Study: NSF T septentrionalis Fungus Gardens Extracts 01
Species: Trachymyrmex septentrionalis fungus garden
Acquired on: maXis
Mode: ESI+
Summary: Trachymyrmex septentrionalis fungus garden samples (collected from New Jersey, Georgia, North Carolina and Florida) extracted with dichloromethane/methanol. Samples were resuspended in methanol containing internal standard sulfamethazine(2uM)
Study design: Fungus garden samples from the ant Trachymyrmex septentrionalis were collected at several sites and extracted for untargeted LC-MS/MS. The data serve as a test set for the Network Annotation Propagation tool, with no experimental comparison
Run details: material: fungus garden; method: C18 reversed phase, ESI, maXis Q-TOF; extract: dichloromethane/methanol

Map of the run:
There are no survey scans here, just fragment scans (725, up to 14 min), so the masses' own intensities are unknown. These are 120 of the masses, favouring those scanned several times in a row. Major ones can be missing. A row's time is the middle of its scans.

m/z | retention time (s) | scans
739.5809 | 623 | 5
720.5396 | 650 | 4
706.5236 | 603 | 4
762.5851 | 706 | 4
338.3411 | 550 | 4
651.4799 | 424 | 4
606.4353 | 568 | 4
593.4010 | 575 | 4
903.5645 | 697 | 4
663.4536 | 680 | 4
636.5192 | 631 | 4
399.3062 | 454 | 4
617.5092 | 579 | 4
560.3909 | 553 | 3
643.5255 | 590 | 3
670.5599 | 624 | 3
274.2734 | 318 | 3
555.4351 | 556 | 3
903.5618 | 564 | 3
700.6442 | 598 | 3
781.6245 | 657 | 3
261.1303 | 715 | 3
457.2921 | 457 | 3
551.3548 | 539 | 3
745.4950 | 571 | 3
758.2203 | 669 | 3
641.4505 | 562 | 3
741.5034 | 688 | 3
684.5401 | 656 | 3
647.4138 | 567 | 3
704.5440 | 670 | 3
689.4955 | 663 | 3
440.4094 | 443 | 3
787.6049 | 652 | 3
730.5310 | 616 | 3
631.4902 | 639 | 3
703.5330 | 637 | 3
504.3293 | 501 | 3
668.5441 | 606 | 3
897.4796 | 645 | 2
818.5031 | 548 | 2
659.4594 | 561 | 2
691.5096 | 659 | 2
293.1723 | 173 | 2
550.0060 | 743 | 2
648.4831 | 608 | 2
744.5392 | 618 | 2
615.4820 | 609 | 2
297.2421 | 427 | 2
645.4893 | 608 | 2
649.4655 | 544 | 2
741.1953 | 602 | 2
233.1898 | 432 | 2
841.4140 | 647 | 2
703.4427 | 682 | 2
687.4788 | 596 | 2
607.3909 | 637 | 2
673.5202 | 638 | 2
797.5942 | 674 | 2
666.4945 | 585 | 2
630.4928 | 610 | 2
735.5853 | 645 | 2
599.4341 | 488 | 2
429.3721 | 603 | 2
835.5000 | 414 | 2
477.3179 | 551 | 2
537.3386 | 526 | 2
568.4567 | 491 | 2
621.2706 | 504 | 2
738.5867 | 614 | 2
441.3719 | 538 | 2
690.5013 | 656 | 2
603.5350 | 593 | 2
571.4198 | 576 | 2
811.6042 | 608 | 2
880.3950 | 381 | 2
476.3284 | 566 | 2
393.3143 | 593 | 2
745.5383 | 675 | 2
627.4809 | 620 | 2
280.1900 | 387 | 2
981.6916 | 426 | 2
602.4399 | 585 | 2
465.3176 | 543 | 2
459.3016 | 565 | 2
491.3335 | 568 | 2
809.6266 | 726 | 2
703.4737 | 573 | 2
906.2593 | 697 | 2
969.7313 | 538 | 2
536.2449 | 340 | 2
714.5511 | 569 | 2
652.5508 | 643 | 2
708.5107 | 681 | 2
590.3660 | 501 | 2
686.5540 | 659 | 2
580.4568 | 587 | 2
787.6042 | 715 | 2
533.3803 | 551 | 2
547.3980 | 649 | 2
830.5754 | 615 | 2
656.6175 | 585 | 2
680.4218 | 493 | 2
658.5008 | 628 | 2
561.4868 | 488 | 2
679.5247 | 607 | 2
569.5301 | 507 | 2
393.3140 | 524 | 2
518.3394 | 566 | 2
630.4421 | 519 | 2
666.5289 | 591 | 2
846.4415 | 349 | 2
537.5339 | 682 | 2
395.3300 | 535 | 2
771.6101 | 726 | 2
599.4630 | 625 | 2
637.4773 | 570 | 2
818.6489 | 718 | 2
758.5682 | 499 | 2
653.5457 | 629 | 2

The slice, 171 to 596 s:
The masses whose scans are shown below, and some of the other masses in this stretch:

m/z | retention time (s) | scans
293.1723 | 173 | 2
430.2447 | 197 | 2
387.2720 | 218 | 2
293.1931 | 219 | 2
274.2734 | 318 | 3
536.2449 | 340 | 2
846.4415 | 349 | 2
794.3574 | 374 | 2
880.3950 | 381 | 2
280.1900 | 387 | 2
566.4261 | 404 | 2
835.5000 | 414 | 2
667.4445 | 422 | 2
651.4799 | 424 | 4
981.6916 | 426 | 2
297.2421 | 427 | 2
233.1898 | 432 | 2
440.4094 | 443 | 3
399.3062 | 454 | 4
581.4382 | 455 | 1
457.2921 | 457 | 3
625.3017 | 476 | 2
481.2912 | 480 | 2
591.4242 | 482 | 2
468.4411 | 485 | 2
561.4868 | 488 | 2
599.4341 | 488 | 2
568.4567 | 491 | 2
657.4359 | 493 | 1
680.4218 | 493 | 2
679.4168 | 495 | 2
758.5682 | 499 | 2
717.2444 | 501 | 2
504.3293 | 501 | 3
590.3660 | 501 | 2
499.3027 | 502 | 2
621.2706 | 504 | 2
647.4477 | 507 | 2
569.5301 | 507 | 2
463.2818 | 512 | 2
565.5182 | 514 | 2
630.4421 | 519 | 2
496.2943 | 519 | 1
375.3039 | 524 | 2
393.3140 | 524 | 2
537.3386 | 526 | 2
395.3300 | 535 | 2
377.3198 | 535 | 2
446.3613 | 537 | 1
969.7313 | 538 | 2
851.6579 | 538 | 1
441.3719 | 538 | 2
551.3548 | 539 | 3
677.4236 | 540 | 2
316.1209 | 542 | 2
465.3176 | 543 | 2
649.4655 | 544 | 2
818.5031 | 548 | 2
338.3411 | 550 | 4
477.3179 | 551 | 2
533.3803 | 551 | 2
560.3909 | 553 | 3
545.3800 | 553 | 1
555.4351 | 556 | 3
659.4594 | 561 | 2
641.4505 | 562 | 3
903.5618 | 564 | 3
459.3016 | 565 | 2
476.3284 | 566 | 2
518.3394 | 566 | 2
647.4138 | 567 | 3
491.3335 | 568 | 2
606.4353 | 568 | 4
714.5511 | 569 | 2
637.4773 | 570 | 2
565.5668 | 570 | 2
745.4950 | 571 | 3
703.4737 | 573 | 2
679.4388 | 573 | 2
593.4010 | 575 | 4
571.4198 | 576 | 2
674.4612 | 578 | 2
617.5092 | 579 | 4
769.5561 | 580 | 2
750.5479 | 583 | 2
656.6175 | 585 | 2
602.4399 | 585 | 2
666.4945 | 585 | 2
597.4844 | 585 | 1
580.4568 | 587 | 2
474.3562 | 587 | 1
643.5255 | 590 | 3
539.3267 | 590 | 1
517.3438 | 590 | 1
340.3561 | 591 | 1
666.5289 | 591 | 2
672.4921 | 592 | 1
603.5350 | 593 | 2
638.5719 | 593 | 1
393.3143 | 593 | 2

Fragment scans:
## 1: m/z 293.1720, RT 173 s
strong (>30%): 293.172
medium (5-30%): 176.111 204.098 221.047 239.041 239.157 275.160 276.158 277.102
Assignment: Ion formula C15H26NaO4+; adduct and structure open. This scan alone may not settle the call.

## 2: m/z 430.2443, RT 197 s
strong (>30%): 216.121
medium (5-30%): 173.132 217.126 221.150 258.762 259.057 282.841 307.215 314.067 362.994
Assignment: Ion formula probably C22H32N5O4+. Confidence 0.58.
Peak formulas, by exact mass: 173.132 C13H17+ | 221.150 C9H21N2O4+ | 307.215 C18H29NO3+•

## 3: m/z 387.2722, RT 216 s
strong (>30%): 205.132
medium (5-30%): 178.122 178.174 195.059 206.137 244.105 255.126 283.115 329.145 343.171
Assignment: Ion formula C20H36N4NaO2+; adduct and structure open. This scan alone may not settle the call. Confidence 0.96.
Peak formulas, by exact mass: 178.122 C11H16NO+ | 205.132 C10H18N2NaO+ | 244.105 C11H15N3NaO2+

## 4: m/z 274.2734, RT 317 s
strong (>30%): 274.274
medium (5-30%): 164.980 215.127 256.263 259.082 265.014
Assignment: Likely formula C16H35NO2 ([M+H]+, ion C16H36NO2+).

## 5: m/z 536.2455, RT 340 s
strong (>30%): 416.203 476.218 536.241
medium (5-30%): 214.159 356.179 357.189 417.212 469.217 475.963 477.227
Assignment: Ion formula probably C25H39NNaO10+. This scan alone may not settle the call.

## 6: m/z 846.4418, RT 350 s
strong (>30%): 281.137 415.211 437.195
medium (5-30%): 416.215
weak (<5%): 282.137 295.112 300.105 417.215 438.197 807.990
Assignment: Ion formula probably C48H64NO12+. This ion alone may not settle the call. Confidence 0.77.
Peak formulas, by exact mass: 281.137 C15H21O5+ | 415.211 C24H31O6+ | 437.195 C26H29O6+

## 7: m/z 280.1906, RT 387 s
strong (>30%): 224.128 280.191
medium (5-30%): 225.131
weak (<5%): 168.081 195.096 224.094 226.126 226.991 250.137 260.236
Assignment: Likely formula C16H25NO3 ([M+H]+, ion C16H26NO3+). This scan alone may not settle the call. Confidence 0.72.
Peak formulas, by exact mass: 224.128 C12H18NO3+ (loss of C4H8) | 280.191 precursor

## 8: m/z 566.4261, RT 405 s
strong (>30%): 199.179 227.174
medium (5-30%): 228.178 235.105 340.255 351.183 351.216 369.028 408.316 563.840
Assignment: Likely formula C30H55N5O5 ([M+H]+, ion C30H56N5O5+). This scan alone may not settle the call. Confidence 0.74.
Possible structures for C30H55N5O5 [M+H]+ (probability): CC(C)CC1NC(=O)C(CC(C)C)NC(=O)C(CC(C)C)NC(=O)C(CC(C)C)NC(=O)C(CC(C)C)NC1=O (13%) | Cyclo-(L-Ile-Leu-Leu-Leu-Leu), CCC(C)C1NC(=O)C(CC(C)C)NC(=O)C(CC(C)C)NC(=O)C(CC(C)C)NC(=O)C(CC(C)C)NC1=O (8%) | Viscumamide, CCC(C)C1NC(=O)C(CC(C)C)NC(=O)C(C(C)CC)NC(=O)C(CC(C)C)NC(=O)C(CC(C)C)NC1=O (7%) | Clavatustide C, CCC(C)C1NC(=O)C(CC(C)C)NC(=O)C(CC(C)C)NC(=O)C(CC(C)C)NC(=O)C(C(C)CC)NC1=O (5%) | other (67%)
Peak formulas, by exact mass: 199.179 C11H23N2O+ | 340.255 C13H34N5O5+ | 351.216 C20H31O5+ | 408.316 C18H42N5O5+

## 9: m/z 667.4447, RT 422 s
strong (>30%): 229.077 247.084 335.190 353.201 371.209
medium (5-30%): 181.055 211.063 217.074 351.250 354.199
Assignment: Tentative formulas, best first: C36H64N2O7P+, score 0.10. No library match.

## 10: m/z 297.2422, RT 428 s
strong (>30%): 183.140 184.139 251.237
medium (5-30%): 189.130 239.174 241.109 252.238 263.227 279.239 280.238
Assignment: Ion formula C18H33O3+; adduct and structure open. This scan alone may not settle the call. Much of the strong signal is not assigned to this ion.

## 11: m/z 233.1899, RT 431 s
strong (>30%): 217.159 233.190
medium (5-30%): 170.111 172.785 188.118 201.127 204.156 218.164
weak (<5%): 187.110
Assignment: Ion formula probably C16H25O+. Confidence 0.61.
Peak formulas, by exact mass: 217.159 C15H21O+ (loss of CH4) | 233.190 precursor

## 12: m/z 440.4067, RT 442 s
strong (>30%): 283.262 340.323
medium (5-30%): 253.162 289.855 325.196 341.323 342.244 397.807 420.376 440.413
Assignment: Ion formula C27H54NO3+; adduct and structure open. This scan alone may not settle the call.

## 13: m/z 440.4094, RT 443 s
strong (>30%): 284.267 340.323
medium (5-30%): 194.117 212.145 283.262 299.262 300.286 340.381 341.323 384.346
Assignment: Ion formula probably C27H54NO3+.

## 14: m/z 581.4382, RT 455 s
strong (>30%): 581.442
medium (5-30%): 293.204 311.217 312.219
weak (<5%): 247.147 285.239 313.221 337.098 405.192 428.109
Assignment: Ion formula probably C32H62NaO7+.

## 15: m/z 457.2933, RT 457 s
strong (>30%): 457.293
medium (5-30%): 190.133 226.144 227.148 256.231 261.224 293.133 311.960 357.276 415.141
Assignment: Ion formula probably C28H41O5+. This scan alone may not settle the call.

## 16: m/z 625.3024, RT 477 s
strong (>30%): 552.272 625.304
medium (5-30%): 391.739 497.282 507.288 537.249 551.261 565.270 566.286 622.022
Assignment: Likely formula C36H40N4O6 ([M+H]+, ion C36H41N4O6+). This scan alone may not settle the call. Confidence 0.70.
Possible structures for C36H40N4O6 [M+H]+ (probability): COC(=O)CCC1=C(C)c2cc3[nH]c(cc3C)cc3[nH]c(cc4nc(cc1n2)C(CCC(=O)OC)=C4C)c(CCC(=O)OC)c3C (5%) | COC(=O)CCc1c2[nH]c(c1C)C=c1[nH]c(c(C)c1C(C)=O)=Cc1[nH]c(c(C)c1C(C)=O)C=c1[nH]c(c(CCC(=O)OC)c1C)=C2 (4%) | CCC1=C(C)C2=CC3=C(C=CO)C(C)(O)C(=CC4=NC(=CC5=NC(=CC1=N2)C(C)=C5CCC(=O)OC)C(CCC(=O)OC)=C4C)N3 (4%) | other (87%)
Peak formulas, by exact mass: 537.249 C32H33N4O4+ (loss of C4H8O2) | 552.272 C35H38NO5+ (loss of CH3N3O) | 565.270 C35H37N2O5+ (loss of CH4N2O) | 566.286 C34H38N4O4+• | 625.304 precursor

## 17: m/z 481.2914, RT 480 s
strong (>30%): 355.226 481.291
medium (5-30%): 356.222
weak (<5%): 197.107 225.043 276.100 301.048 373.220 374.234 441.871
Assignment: Ion formula probably C28H42NaO5+. This ion alone may not settle the call. Confidence 0.79.
Peak formulas, by exact mass: 355.226 C23H31O3+ | 481.291 precursor

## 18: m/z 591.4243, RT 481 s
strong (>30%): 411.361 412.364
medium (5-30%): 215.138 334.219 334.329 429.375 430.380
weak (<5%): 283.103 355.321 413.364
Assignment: Likely formula C35H58O7 ([M+H]+, ion C35H59O7+). This scan alone may not settle the call. Confidence 0.73.
Peak formulas, by exact mass: 355.321 C22H43O3+ | 411.361 C29H47O+

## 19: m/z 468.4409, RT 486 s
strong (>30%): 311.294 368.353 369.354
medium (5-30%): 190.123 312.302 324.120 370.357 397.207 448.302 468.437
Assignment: Ion formula C29H58NO3+; adduct and structure open. This scan alone may not settle the call. Confidence 0.96.
Peak formulas, by exact mass: 311.294 C20H39O2+ | 368.353 C23H46NO2+ | 468.437 precursor

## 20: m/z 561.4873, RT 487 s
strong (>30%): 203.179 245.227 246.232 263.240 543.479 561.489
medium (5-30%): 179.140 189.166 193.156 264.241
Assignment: Ion formula C36H65O4+; adduct and structure open.

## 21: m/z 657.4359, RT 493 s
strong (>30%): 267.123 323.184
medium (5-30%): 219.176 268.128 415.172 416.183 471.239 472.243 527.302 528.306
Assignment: [M+H]+ of C39H60O8; best candidate, uncertain: CC(C)(C)c1cc(CCC(=O)OCC(CO)(CO)COC(=O)CCc2cc(C(C)(C)C)c(O)c(C(C)(C)C)c2)cc(C(C)(C)C)c1O. Confidence 0.62. Likely class: Benzene and substituted derivatives.
Possible structures for C39H60O8 [M+H]+ (probability): CC(C)(C)c1cc(CCC(=O)OCC(CO)(CO)COC(=O)CCc2cc(C(C)(C)C)c(O)c(C(C)(C)C)c2)cc(C(C)(C)C)c1O (62%) | CC(C)(C)c1cc(CCC(=O)OCC(C)(COC(=O)CCc2cc(C(C)(C)C)c(O)c(C(C)(C)C)c2)C(O)O)cc(C(C)(C)C)c1O (7%) | other (31%)
Peak formulas, by exact mass: 267.123 C14H19O5+ | 323.184 C18H27O5+ | 471.239 C27H35O7+ | 527.302 C31H43O7+

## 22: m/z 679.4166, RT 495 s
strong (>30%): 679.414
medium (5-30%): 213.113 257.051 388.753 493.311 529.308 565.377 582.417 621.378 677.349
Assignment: Comes out with scan 21, and together they fit one molecule, C39H60O8, as [M+H]+ there and [M+Na]+ here. So this ion is probably C39H60NaO8+.

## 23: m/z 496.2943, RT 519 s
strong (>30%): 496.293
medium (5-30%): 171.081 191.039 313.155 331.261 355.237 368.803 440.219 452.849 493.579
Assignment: Ion formula probably C28H44NNaO3P+. This ion alone may not settle the call.

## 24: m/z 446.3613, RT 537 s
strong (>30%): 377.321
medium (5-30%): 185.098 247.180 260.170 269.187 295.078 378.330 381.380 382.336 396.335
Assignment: Ion formula probably C28H48NO3+.

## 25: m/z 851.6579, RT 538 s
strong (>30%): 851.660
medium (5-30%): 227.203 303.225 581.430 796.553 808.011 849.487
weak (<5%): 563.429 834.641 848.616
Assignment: Ion formula probably C48H92NaO10+. This ion alone may not settle the call.

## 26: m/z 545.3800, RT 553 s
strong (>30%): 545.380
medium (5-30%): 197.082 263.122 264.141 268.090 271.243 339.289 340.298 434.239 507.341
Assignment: Ion formula probably C31H54NaO6+. This ion alone may not settle the call.

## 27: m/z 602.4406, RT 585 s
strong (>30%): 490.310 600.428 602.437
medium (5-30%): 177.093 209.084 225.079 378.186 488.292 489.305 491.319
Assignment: Ion formula probably C34H61NNaO6+. This scan alone may not settle the call.

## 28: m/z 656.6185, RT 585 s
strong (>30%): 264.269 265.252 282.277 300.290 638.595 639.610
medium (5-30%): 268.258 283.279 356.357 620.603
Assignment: Likely the lipid Cer 40:0;O4 (C40H81NO5, [M+H]+).

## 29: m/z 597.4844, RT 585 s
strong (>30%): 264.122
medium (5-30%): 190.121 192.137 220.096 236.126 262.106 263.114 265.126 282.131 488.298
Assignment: Ion formula probably C34H65N2O6+. This ion alone may not settle the call. Confidence 0.60.
Peak formulas, by exact mass: 192.137 C12H18NO+ | 220.096 C12H14NO3+ | 262.106 C14H16NO4+ | 264.122 C14H18NO4+

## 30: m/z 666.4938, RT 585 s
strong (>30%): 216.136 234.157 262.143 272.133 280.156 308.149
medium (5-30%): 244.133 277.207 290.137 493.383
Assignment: Ion formula probably C38H68NO8+. This ion alone may not settle the call.

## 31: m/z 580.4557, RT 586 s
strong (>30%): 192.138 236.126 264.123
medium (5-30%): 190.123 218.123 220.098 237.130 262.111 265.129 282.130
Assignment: Ion formula probably C34H62NO6+. This ion alone may not settle the call. Confidence 0.76.
Peak formulas, by exact mass: 190.123 C12H16NO+ | 192.138 C12H18NO+ | 220.098 C12H14NO3+ | 264.123 C14H18NO4+

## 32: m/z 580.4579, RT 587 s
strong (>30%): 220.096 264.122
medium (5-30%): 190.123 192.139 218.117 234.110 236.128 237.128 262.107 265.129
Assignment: Ion formula probably C34H62NO6+. This ion alone may not settle the call. Confidence 0.64.
Peak formulas, by exact mass: 190.123 C12H16NO+ | 192.139 C12H18NO+ | 218.117 C13H16NO2+ | 220.096 C12H14NO3+ | 236.128 C13H18NO3+ | 237.128 C17H17O+ | 262.107 C14H16NO4+ | 264.122 C14H18NO4+ | 265.129 C14H19NO4+•

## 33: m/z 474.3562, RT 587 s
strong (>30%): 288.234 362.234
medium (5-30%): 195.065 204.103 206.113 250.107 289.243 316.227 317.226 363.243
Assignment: Ion formula probably C29H48NO4+. This scan alone may not settle the call. Confidence 0.81.
Peak formulas, by exact mass: 195.065 C10H11O4+ | 250.107 C13H16NO4+ | 316.227 C20H30NO2+ | 362.234 C21H32NO4+

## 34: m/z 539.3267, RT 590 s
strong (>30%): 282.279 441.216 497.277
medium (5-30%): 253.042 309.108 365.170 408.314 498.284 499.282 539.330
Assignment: Likely formula C31H49O4P ([M+Na]+, ion C31H49NaO4P+). Confidence 0.84. Likely class: Organic phosphoric acids and derivatives. This ion alone may not settle the call.
Peak formulas, by exact mass: 441.216 C24H35NaO4P+ (loss of C7H14) | 497.277 C28H43NaO4P+ (loss of C3H6) | 498.284 C28H44NaO4P+• | 539.330 precursor

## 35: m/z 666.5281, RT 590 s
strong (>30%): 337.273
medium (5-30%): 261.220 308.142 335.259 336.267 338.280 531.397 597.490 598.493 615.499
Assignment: Ion formula probably C39H72NO7+. Confidence 0.83.
Peak formulas, by exact mass: 261.220 C18H29O+ | 335.259 C21H35O3+ | 336.267 C24H34N+ | 337.273 C21H37O3+

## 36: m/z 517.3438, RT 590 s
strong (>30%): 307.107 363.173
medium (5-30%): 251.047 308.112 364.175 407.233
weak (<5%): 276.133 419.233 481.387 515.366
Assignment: Comes out with scan 34, and the two masses fit one molecule, C31H49O4P, as [M+Na]+ there and [M+H]+ here. That would make the ion C31H50O4P+.

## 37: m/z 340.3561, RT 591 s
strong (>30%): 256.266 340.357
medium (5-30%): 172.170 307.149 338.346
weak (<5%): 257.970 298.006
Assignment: Ion formula C22H46NO+; adduct and structure open. This scan alone may not settle the call.

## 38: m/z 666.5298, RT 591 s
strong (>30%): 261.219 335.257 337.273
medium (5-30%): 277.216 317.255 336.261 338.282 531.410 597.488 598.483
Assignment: Ion formula probably C39H72NO7+.
Peak formulas, by exact mass: 277.216 C18H29O2+ | 335.257 C21H35O3+ | 337.273 C21H37O3+ | 598.483 C38H64NO4+

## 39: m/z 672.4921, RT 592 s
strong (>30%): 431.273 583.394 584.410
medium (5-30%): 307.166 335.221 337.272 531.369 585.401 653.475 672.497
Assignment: Ion formula probably C37H71NO7P+. This ion alone may not settle the call.

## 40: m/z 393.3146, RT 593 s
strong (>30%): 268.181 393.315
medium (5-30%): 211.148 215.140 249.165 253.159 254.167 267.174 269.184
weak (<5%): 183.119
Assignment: Likely formula C28H40O ([M+H]+, ion C28H41O+). This scan alone may not settle the call. Confidence 0.79.
Possible structures for C28H40O [M+H]+ (probability): Ergosta-4,6,8(14),22-tetraen-3-one, CC(C)C(C)C=CC(C)C1CCC2=C3C=CC4=CC(=O)CCC4(C)C3CCC21C (22%) | C=C(C=CC(C)C1CCC2C3=CC=C4CCCCC4(C)C3CCC21C)C(C)C=O (5%) | CC(C)C(C)C=CC(C)C1C=CC2C3=C(CCC21C)C1(C)CCC(=O)CC1=CC3 (in silico) (3%) | other (70%)
Peak formulas, by exact mass: 211.148 C16H19+ | 249.165 C19H21+ | 253.159 C18H21O+ | 267.174 C19H23O+ | 268.181 C19H24O+• | 393.315 precursor

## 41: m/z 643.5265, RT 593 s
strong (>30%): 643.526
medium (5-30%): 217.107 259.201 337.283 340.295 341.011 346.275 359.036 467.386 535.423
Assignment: Ion formula probably C41H71O5+. This scan alone may not settle the call.

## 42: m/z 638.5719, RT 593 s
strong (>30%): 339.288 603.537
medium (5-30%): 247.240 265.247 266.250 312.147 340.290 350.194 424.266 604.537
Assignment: Ion formula C39H76NO5+; adduct and structure open.

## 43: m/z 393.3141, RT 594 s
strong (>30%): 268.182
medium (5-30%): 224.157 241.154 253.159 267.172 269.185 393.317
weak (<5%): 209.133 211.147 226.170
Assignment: Likely formula C28H40O ([M+H]+, ion C28H41O+). This scan alone may not settle the call. Confidence 0.79.
Possible structures for C28H40O [M+H]+ (probability): Ergosta-4,6,8(14),22-tetraen-3-one, CC(C)C(C)C=CC(C)C1CCC2=C3C=CC4=CC(=O)CCC4(C)C3CCC21C (22%) | C=C(C=CC(C)C1CCC2C3=CC=C4CCCCC4(C)C3CCC21C)C(C)C=O (5%) | CC(C)C(C)C=CC(C)C1C=CC2C3=C(CCC21C)C1(C)CCC(=O)CC1=CC3 (in silico) (3%) | other (70%)
Peak formulas, by exact mass: 209.133 C16H17+ | 211.147 C16H19+ | 253.159 C18H21O+ | 268.182 C19H24O+• | 393.317 precursor

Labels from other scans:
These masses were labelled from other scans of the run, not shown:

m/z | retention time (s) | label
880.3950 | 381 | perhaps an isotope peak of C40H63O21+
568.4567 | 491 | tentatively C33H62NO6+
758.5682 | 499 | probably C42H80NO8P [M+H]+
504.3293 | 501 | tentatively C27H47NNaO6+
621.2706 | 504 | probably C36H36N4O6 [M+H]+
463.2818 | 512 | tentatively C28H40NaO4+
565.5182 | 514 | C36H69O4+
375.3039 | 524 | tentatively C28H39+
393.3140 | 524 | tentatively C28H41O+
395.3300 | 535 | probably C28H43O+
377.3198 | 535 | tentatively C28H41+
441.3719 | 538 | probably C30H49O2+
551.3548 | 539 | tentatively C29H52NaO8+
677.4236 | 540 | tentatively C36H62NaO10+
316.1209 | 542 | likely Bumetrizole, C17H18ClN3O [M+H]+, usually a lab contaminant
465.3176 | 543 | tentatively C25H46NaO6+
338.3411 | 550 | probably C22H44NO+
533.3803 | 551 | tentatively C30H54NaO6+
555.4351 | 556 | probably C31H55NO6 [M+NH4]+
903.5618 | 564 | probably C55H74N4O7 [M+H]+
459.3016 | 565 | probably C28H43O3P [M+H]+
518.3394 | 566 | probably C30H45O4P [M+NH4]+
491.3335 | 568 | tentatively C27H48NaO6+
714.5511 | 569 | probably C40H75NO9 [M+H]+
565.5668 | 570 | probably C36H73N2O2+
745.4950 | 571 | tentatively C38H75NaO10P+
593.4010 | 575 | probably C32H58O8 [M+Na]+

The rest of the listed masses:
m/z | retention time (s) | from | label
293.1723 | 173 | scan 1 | probably C15H26NaO4+
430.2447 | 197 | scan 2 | tentatively C22H32N5O4+
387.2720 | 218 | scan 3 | probably C20H36N4NaO2+
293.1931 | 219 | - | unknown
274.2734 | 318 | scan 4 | probably C16H35NO2 [M+H]+
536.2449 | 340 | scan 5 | tentatively C25H39NNaO10+
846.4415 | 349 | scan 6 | tentatively C48H64NO12+
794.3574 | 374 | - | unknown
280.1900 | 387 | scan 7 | probably C16H25NO3 [M+H]+
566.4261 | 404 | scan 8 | probably C30H55N5O5 [M+H]+
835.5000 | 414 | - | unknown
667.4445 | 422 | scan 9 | unknown
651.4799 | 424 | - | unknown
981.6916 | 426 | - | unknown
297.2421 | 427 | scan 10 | probably C18H33O3+ (the spectrum may be mixed)
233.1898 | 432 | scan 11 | tentatively C16H25O+
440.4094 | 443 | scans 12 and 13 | probably C27H54NO3+
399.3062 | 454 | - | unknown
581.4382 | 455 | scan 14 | tentatively C32H62NaO7+
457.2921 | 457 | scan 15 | tentatively C28H41O5+
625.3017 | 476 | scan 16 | probably C36H40N4O6 [M+H]+
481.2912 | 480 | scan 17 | tentatively C28H42NaO5+
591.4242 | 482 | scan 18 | probably C35H58O7 [M+H]+
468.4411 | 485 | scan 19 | probably C29H58NO3+
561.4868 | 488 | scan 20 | probably C36H65O4+
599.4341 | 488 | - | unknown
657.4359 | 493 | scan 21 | tentatively CC(C)(C)c1cc(CCC(=O)OCC(CO)(CO)COC(=O)CCc2cc(C(C)(C)C)c(O)c(C(C)(C)C)c2)cc(C(C)(C)C)c1O, C39H60O8 [M+H]+, usually a lab contaminant
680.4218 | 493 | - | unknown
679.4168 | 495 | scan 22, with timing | probably [M+Na]+ of the molecule that gives 657.4359 (C39H60O8), usually a lab contaminant
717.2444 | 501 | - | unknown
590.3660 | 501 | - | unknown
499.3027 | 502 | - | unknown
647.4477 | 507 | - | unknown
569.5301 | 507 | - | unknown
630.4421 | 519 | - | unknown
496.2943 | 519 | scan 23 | tentatively C28H44NNaO3P+
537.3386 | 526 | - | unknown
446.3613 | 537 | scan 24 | tentatively C28H48NO3+
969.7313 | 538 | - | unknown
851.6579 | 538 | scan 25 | tentatively C48H92NaO10+
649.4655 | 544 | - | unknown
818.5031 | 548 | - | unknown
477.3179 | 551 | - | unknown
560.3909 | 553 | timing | probably [M+Na]+ of the molecule that gives 555.4351 (C31H55NO6)
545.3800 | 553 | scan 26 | tentatively C31H54NaO6+
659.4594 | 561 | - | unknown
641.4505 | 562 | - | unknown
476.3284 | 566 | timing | probably [M+NH4]+ of the molecule that gives 459.3016 (C28H43O3P)
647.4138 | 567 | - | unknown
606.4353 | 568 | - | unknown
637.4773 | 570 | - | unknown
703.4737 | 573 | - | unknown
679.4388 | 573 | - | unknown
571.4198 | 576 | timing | probably [M+H]+ of the molecule that gives 593.4010 (C32H58O8)
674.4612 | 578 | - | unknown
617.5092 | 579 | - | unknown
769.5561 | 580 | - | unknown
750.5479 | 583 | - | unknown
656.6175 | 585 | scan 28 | likely Cer 40:0;O4, C40H81NO5 [M+H]+
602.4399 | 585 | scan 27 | tentatively C34H61NNaO6+
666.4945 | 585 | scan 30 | tentatively C38H68NO8+
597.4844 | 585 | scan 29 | tentatively C34H65N2O6+
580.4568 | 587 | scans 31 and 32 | tentatively C34H62NO6+
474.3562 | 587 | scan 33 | tentatively C29H48NO4+
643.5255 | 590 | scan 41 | tentatively C41H71O5+
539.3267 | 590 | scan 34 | probably C31H49O4P [M+Na]+
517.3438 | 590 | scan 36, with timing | probably [M+H]+ of the molecule that gives 539.3267 (C31H49O4P)
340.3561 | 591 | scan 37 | probably C22H46NO+
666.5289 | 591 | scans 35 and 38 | tentatively C39H72NO7+
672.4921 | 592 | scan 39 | tentatively C37H71NO7P+
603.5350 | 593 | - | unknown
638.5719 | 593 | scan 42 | probably C39H76NO5+
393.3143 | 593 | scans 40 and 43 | probably C28H40O [M+H]+

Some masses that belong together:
- At 493 s, 2 masses probably come from one molecule, tentatively CC(C)(C)c1cc(CCC(=O)OCC(CO)(CO)COC(=O)CCc2cc(C(C)(C)C)c(O)c(C(C)(C)C)c2)cc(C(C)(C)C)c1O (C39H60O8), usually a lab contaminant: 657.4359 [M+H]+ and 679.4168 [M+Na]+.
- At 556 s, 2 masses probably come from one molecule, C31H55NO6: 555.4351 [M+NH4]+ and 560.3909 [M+Na]+.
- At 565 s, 2 masses probably come from one molecule, C28H43O3P: 459.3016 [M+H]+ and 476.3284 [M+NH4]+.
- At 575 s, 2 masses probably come from one molecule, C32H58O8: 593.4010 [M+Na]+ and 571.4198 [M+H]+.
- At 590 s, 2 masses probably come from one molecule, C31H49O4P: 539.3267 [M+Na]+ and 517.3438 [M+H]+.